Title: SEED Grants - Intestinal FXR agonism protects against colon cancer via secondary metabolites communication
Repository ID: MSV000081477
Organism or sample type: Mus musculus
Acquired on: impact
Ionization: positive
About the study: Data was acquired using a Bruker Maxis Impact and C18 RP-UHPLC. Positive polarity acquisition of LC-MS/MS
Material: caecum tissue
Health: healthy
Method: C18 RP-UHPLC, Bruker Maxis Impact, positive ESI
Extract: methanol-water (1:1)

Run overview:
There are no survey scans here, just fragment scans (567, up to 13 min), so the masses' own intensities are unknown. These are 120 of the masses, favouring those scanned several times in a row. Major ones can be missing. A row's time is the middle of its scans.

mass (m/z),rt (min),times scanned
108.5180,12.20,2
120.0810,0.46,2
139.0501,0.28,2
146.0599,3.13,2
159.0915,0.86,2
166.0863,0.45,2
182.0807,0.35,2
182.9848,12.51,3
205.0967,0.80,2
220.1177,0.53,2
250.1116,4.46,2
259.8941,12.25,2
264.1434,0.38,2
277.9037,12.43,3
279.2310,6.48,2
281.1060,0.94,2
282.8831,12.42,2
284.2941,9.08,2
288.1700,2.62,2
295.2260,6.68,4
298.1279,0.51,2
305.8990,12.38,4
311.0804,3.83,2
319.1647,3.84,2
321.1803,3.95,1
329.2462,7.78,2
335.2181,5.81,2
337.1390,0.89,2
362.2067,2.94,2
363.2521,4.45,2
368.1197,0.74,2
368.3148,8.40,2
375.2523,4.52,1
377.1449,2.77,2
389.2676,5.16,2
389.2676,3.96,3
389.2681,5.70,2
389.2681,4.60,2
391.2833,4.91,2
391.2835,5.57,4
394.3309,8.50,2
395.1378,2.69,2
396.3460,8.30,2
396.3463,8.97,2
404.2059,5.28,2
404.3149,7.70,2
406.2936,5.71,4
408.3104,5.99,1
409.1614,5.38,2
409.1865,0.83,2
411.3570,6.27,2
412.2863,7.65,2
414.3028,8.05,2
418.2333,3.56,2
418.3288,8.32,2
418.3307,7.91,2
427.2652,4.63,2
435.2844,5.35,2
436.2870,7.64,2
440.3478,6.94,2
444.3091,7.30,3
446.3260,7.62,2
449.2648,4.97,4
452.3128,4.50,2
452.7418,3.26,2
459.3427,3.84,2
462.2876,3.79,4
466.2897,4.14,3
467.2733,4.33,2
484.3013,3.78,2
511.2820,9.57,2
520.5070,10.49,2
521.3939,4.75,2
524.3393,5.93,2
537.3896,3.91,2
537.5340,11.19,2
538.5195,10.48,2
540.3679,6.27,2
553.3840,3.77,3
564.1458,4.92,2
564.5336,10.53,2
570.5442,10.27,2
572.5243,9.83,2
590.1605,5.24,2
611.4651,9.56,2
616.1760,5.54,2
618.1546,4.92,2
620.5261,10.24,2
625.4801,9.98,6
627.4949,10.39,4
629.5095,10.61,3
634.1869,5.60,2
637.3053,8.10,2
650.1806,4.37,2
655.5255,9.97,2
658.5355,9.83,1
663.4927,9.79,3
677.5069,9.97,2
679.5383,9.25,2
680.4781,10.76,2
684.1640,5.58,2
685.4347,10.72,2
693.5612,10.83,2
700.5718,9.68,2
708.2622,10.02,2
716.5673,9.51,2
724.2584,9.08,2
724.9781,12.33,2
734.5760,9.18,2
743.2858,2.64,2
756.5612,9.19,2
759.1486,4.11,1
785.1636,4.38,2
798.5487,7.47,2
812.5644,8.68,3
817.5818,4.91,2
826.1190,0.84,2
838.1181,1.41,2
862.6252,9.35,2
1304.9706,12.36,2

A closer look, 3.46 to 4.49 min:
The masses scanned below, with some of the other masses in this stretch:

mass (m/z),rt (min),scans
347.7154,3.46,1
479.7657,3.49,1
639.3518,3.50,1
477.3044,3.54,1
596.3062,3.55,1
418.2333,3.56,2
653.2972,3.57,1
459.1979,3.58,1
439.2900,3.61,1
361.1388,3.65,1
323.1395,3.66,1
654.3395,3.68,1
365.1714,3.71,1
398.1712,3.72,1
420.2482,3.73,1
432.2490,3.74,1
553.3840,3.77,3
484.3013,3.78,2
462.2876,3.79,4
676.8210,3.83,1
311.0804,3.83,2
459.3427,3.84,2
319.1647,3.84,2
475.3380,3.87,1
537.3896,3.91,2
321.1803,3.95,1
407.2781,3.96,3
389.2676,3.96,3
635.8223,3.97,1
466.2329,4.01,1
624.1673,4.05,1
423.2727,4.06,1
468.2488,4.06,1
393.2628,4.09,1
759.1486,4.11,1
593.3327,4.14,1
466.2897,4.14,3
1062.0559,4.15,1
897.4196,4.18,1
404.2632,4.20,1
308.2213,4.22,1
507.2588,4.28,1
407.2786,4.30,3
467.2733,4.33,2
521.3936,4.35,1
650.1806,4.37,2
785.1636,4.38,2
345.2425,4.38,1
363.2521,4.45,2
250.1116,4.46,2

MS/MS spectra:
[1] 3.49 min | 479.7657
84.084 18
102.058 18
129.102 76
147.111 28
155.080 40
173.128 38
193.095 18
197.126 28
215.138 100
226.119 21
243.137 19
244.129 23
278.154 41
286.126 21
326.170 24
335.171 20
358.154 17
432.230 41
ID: By mass alone: 129.102 C6H13N2O+.

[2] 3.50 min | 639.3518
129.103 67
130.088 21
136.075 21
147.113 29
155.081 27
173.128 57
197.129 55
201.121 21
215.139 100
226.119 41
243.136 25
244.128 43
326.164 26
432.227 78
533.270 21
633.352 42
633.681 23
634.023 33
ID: By mass alone: 155.081 C7H11N2O2+, 136.075 C8H10NO+.

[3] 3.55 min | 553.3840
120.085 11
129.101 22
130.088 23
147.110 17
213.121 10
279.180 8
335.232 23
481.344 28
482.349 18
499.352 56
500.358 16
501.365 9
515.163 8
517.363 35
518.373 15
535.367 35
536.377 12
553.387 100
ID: Mass differences fit 2 H2O to 517.363, 3 H2O to 499.352.

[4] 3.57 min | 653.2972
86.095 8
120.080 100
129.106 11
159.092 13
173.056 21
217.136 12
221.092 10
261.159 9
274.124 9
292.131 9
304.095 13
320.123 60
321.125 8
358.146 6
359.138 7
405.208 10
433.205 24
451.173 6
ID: By mass alone: 159.092 C10H11N2+, 120.080 C8H10N+.

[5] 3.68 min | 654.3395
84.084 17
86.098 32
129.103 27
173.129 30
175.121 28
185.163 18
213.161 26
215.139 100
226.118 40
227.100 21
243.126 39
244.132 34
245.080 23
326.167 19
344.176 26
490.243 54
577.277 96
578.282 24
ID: No confident match or formula.

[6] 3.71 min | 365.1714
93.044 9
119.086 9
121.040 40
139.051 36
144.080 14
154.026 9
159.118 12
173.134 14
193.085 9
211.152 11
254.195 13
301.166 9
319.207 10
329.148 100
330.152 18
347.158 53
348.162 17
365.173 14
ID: Ranked ion formulas (unconfirmed): C18H25N2O6+, score 0.11. By mass alone: 144.080 C10H10N+, 93.044 C5H5N2+.

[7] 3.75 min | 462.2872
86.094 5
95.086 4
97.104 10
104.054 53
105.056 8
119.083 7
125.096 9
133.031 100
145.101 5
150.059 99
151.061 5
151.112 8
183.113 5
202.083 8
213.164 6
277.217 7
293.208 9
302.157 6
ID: Tentative composition C23H44NO6S+. Confidence 0.52.
Peaks:
  95.086 C7H11+
  125.096 C8H13O+
  133.031 C5H9O2S+
  145.101 C11H13+
  150.059 C5H12NO2S+
  151.112 C10H15O+
  213.164 C16H21+
  277.217 C18H29O2+

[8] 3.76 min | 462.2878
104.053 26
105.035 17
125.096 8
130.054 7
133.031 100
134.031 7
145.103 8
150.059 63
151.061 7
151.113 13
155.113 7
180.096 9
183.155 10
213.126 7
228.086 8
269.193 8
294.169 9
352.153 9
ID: Tentative composition C23H44NO6S+. Confidence 0.53.
Peaks:
  104.053 C4H10NS+
  125.096 C8H13O+
  133.031 C5H9O2S+
  150.059 C5H12NO2S+
  213.126 C15H17O+
  228.086 C10H14NO5+
  269.193 C16H29OS+

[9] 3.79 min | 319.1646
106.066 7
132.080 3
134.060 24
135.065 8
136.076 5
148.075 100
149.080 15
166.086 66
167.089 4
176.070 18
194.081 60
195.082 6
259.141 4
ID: Likely formula C17H22N2O4 ([M+H]+, ion C17H23N2O4+). Confidence 0.88.
Peaks:
  134.060 C8H8NO+
  136.076 C8H10NO+
  148.075 C9H10NO+
  166.086 C9H12NO2+
  176.070 C10H10NO2+
  194.081 C10H12NO3+

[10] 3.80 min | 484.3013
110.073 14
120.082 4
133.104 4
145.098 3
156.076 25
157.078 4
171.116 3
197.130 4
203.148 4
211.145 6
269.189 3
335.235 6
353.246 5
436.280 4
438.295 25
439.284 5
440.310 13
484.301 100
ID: Mass differences fit CO2 to 440.310, CH2O2 to 438.295. By mass alone: 171.116 C13H15+, 156.076 C6H10N3O2+.

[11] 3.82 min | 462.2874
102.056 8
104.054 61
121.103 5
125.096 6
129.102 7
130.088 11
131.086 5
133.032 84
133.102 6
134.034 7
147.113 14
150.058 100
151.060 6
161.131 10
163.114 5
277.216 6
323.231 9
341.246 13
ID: Tentative composition C23H44NO6S+. This scan alone may not settle the call. Confidence 0.78.
Peaks:
  125.096 C8H13O+
  133.032 C5H9O2S+
  150.058 C5H12NO2S+
  161.131 C12H17+
  277.216 C18H29O2+

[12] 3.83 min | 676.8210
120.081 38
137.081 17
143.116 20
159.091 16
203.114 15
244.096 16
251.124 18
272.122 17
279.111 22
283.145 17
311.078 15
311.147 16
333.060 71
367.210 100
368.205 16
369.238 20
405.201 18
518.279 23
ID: By mass alone: 159.091 C10H11N2+, 120.081 C8H10N+.

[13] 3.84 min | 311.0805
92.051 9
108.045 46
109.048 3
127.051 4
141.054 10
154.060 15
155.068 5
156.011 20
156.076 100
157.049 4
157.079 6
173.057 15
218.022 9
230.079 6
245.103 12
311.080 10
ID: [M+H]+ of C12H14N4O4S, probably Sulfadimethoxine, COc1cc(NS(=O)(=O)c2ccc(N)cc2)nc(OC)n1. Confidence 0.78. Class: Benzene and substituted derivatives.
Ranked candidates for C12H14N4O4S [M+H]+:
  Sulfadimethoxine, COc1cc(NS(=O)(=O)c2ccc(N)cc2)nc(OC)n1, p=0.78
  sulphamoprine, COc1cc(OC)nc(NS(=O)(=O)c2ccc(N)cc2)n1, p=0.09
  Sulfadoxine, COc1ncnc(NS(=O)(=O)c2ccc(N)cc2)c1OC, p=0.05
  other, p=0.08
Peaks:
  108.045 C6H6NO+
  127.051 C5H7N2O2+
  141.054 C7H9O3+
  154.060 C6H8N3O2+ (*Nc1cc(OC)nc(OC)n1)
  156.011 C6H6NO2S+ (*S(=O)(=O)c1ccc(N)cc1)
  156.076 C6H10N3O2+ (*Nc1cc(OC)nc(OC)n1)
  173.057 C9H7N3O+•
  218.022 C6H8N3O4S+ (*S(=O)(=O)Nc1cc(OC)nc(OC)n1)
  245.103 C12H13N4O2+ loss of H2O2S
  311.080 C12H15N4O4S+ (precursor)

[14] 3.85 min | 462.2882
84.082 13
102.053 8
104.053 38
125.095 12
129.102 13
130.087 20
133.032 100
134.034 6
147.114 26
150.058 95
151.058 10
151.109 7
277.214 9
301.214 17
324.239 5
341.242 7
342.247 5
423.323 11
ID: Tentative composition C23H44NO6S+. This scan alone may not settle the call. Confidence 0.78.
Peaks:
  104.053 C4H10NS+
  125.095 C8H13O+
  130.087 C6H12NO2+
  133.032 C5H9O2S+
  150.058 C5H12NO2S+
  151.058 C9H11S+
  324.239 C15H34NO6+

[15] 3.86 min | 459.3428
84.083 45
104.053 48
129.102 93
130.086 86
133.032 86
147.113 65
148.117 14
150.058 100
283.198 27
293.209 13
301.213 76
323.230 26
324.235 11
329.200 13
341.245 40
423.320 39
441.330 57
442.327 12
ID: Likely formula C24H46N2O6 ([M+H]+, ion C24H47N2O6+). Confidence 0.87.
Peaks:
  129.102 C6H13N2O+
  130.086 C6H12NO2+
  147.113 C6H15N2O2+
  301.213 C15H29N2O4+
  341.245 C23H33O2+
  423.320 C24H43N2O4+ loss of 2 H2O
  441.330 C24H45N2O5+ loss of H2O

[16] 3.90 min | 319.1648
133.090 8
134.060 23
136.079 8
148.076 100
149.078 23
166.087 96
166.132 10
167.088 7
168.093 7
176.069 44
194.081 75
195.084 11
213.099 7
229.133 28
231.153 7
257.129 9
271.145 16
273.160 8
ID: Likely formula C17H22N2O4 ([M+H]+, ion C17H23N2O4+). Confidence 0.82.
Peaks:
  134.060 C8H8NO+
  148.076 C9H10NO+
  166.087 C9H12NO2+
  194.081 C10H12NO3+
  229.133 C14H17N2O+ loss of C3H6O3
  257.129 C15H17N2O2+ loss of C2H6O2
  273.160 C16H21N2O2+ loss of CH2O2

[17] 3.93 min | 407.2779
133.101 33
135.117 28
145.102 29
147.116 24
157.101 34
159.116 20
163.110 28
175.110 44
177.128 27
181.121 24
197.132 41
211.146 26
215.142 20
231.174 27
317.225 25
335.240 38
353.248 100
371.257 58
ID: Likely formula C24H38O5 ([M+H]+, ion C24H39O5+). Confidence 0.91. Class: Steroids and steroid derivatives.
Ranked candidates for C24H38O5 [M+H]+:
  CC(CCC(=O)O)C1CCC2C3C(=O)C(O)C4CC(O)CCC4(C)C3CCC12C, p=0.09
  3beta,7alpha,12alpha-Trihydroxychol-5-en-24-oic Acid, CC(CCC(=O)O)C1CCC2C3C(O)C=C4CC(O)CCC4(C)C3CC(O)C12C, p=0.08
  other, p=0.83
Peaks:
  133.101 C10H13+
  135.117 C10H15+
  145.102 C11H13+
  147.116 C11H15+
  157.101 C12H13+
  159.116 C12H15+
  177.128 C12H17O+
  197.132 C15H17+
  215.142 C15H19O+
  231.174 C16H23O+
  317.225 C24H29+
  353.248 C24H33O2+ loss of 3 H2O
  371.257 C24H35O3+ loss of 2 H2O

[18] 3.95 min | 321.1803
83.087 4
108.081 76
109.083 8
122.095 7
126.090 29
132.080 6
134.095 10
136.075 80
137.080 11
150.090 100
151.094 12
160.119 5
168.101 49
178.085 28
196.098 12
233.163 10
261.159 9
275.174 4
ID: Likely formula C17H24N2O4 ([M+H]+, ion C17H25N2O4+). Confidence 0.88.
Peaks:
  108.081 C7H10N+
  132.080 C9H10N+
  134.095 C9H12N+
  136.075 C8H10NO+
  150.090 C9H12NO+
  168.101 C9H14NO2+
  178.085 C10H12NO2+
  233.163 C14H21N2O+ loss of C3H4O3
  261.159 C15H21N2O2+ loss of C2H4O2

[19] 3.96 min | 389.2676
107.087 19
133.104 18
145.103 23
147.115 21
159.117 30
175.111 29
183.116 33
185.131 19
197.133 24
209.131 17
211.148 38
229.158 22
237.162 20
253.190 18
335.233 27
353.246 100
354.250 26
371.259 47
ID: Ion formula C24H37O4+; adduct and structure open. This scan alone may not settle the call.

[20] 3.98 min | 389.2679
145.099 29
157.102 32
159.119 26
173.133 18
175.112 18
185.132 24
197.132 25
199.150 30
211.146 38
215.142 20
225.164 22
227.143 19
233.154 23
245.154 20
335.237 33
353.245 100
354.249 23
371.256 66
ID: Ion formula C24H37O4+; adduct and structure open.

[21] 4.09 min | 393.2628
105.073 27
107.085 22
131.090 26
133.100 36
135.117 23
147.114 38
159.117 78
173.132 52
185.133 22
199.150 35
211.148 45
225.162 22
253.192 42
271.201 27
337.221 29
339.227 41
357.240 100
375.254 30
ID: Likely formula C23H36O5 ([M+H]+, ion C23H37O5+).

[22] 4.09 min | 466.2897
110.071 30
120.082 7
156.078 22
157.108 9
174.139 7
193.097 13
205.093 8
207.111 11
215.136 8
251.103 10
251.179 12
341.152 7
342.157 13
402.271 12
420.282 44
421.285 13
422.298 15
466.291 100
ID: By mass alone: 157.108 C6H13N4O+, 110.071 C5H8N3+.

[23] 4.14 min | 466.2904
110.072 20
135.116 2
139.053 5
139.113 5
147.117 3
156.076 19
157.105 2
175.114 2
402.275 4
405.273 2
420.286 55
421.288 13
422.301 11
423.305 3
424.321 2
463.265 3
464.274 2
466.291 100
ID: Tentative composition C24H40N3O6+. Confidence 0.69.
Peaks:
  110.072 C5H8N3+
  139.053 C11H7+
  147.117 C11H15+
  156.076 C6H10N3O2+
  402.275 C23H36N3O3+ loss of CH2O2 + H2O
  420.286 C23H38N3O4+ loss of CH2O2
  422.301 C23H40N3O4+ loss of CO2
  466.291 C24H40N3O6+ (precursor)

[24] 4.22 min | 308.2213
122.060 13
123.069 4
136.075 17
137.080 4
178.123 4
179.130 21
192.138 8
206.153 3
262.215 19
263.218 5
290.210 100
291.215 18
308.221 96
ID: Likely formula C18H29NO3 ([M+H]+, ion C18H30NO3+). Confidence 1.00. Class: Pyridines and derivatives.
Peaks:
  122.060 C7H8NO+
  136.075 C8H10NO+
  179.130 C11H17NO+•
  192.138 C12H18NO+
  262.215 C17H28NO+ loss of CH2O2
  290.210 C18H28NO2+ loss of H2O
  308.221 C18H30NO3+ (precursor)

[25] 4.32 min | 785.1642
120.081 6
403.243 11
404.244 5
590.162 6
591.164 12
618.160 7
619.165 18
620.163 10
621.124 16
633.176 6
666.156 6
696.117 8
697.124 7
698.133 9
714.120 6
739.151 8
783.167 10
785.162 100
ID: By mass alone: 120.081 C8H10N+.

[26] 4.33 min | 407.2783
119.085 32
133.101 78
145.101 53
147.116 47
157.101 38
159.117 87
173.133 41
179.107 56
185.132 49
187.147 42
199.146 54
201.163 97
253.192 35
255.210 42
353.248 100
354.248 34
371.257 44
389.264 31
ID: Likely formula C24H38O5 ([M+H]+, ion C24H39O5+). Confidence 0.87. Class: Steroids and steroid derivatives.
Peaks:
  119.085 C9H11+
  133.101 C10H13+
  145.101 C11H13+
  147.116 C11H15+
  157.101 C12H13+
  159.117 C12H15+
  173.133 C13H17+
  179.107 C11H15O2+
  185.132 C14H17+
  187.147 C14H19+
  201.163 C15H21+
  255.210 C19H27+
  353.248 C24H33O2+ loss of 3 H2O
  371.257 C24H35O3+ loss of 2 H2O

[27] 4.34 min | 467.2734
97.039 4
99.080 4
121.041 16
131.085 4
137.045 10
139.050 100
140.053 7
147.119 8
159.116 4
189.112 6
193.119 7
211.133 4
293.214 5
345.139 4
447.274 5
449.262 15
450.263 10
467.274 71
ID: Mass differences fit H2O to 449.262. By mass alone: 139.050 C6H7N2O2+.

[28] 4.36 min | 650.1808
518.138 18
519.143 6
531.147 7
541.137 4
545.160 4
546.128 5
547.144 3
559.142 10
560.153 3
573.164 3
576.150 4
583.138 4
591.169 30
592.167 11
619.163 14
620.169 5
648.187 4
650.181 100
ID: Mass differences fit CH2O to 620.169, C5H8O4 to 518.138.

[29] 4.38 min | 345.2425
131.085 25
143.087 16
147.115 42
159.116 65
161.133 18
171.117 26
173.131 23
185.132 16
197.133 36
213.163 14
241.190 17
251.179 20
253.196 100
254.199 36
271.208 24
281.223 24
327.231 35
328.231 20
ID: Ion formula C22H33O3+; adduct and structure open. Confidence 1.00.
Ranked candidates:
  Dinorhyocholic acid, CC(C(=O)O)C1CCC2C3C(O)C(O)C4CC(O)CCC4(C)C3CCC12C as [M+H-2H2O]+, p=0.17
  CC1C(=O)OC2CC3C4CCC5CC6OC6CC5(C)C4CCC3(C)C21 as [M+H]+, p=0.09
  CC1C(=O)OC2CC3C4CCC5CC(O)C(O)CC5(C)C4CCC3(C)C21 as [M+H-H2O]+, p=0.07
  CC(C(=O)O)C1CCC2C3CC(=O)C45CC4CCC5(C)C3CCC12C as [M+H]+, p=0.04
  CC1C(=O)OC2CC3C4CCC5CC(=O)CCC5(C)C4CCC3(C)C21 as [M+H]+, p=0.04
  other, p=0.59
Peaks:
  131.085 C10H11+
  159.116 C12H15+
  161.133 C12H17+
  171.117 C13H15+
  173.131 C13H17+
  185.132 C14H17+
  197.133 C15H17+
  213.163 C16H21+
  251.179 C19H23+
  253.196 C19H25+ loss of C3H8O3
  327.231 C22H31O2+ loss of H2O

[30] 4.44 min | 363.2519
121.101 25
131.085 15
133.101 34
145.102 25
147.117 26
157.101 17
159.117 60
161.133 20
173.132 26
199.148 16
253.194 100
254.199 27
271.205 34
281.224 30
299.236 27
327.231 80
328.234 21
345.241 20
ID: Likely formula C22H34O4 ([M+H]+, ion C22H35O4+). Confidence 0.83. Class: Steroids and steroid derivatives.
Ranked candidates:
  Dinorhyocholic acid, CC(C(=O)O)C1CCC2C3C(O)C(O)C4CC(O)CCC4(C)C3CCC12C as [M+H-H2O]+, p=0.12
  CC1C(=O)OC2CC3C4CCC5CC(O)C(O)CC5(C)C4CCC3(C)C21 as [M+H]+, p=0.09
  CC(C(=O)O)C1CCC2C3CCC4CC(O)CCC4(C)C3C(=O)CC12C as [M+H]+, p=0.08
  Dinoravicholic acid, CC(C(=O)O)C1C(O)CC2C3C(O)CC4CC(O)CCC4(C)C3CCC21C as [M+H-H2O]+, p=0.07
  other, p=0.64
Peaks:
  121.101 C9H13+
  131.085 C10H11+
  133.101 C10H13+
  145.102 C11H13+
  147.117 C11H15+
  157.101 C12H13+
  159.117 C12H15+
  161.133 C12H17+
  173.132 C13H17+
  199.148 C15H19+
  253.194 C19H25+
  271.205 C19H27O+ loss of C3H8O3
  299.236 C21H31O+ loss of CH2O2 + H2O
  327.231 C22H31O2+ loss of 2 H2O
  345.241 C22H33O3+ loss of H2O

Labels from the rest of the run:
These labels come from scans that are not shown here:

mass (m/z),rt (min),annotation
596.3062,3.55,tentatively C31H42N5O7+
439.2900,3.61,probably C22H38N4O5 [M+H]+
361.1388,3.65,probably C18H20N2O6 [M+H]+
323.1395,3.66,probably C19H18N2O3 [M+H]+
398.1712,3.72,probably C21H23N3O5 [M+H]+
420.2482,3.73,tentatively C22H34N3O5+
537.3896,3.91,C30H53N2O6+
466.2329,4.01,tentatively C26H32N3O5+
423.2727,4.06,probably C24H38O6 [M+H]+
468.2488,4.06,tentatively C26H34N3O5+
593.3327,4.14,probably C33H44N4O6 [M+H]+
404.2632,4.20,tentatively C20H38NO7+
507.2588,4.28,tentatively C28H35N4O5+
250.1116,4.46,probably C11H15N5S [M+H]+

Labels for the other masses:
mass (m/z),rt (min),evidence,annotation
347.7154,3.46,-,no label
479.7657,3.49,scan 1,no label
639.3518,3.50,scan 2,no label
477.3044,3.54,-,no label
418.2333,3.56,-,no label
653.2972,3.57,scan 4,no label
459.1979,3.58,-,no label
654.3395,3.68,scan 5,no label
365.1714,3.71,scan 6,no label
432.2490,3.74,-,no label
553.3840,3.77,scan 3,no label
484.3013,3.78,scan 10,no label
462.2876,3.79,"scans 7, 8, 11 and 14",tentatively C23H44NO6S+
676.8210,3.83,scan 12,no label
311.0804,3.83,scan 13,"likely Sulfadimethoxine, C12H14N4O4S [M+H]+, often an added standard"
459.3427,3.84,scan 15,probably C24H46N2O6 [M+H]+
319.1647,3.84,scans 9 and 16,probably C17H22N2O4 [M+H]+
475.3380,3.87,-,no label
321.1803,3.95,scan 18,probably C17H24N2O4 [M+H]+
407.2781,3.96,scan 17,probably C24H38O5 [M+H]+
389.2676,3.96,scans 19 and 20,probably C24H37O4+
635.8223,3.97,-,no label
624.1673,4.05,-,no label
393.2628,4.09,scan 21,probably C23H36O5 [M+H]+
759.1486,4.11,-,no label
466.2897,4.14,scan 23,tentatively C24H40N3O6+
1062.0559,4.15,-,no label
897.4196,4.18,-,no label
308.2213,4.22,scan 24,probably C18H29NO3 [M+H]+
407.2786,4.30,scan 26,probably C24H38O5 [M+H]+
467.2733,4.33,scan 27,no label
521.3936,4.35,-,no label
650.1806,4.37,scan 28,no label
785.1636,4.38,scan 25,no label
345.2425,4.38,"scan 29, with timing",probably [M+H-H2O]+ of the molecule that gives 363.2521 (C22H34O4)
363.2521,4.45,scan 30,probably C22H34O4 [M+H]+

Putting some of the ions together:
- At 4.45 min, 2 masses probably come from one molecule, C22H34O4: 363.2521 [M+H]+ and 345.2425 [M+H-H2O]+.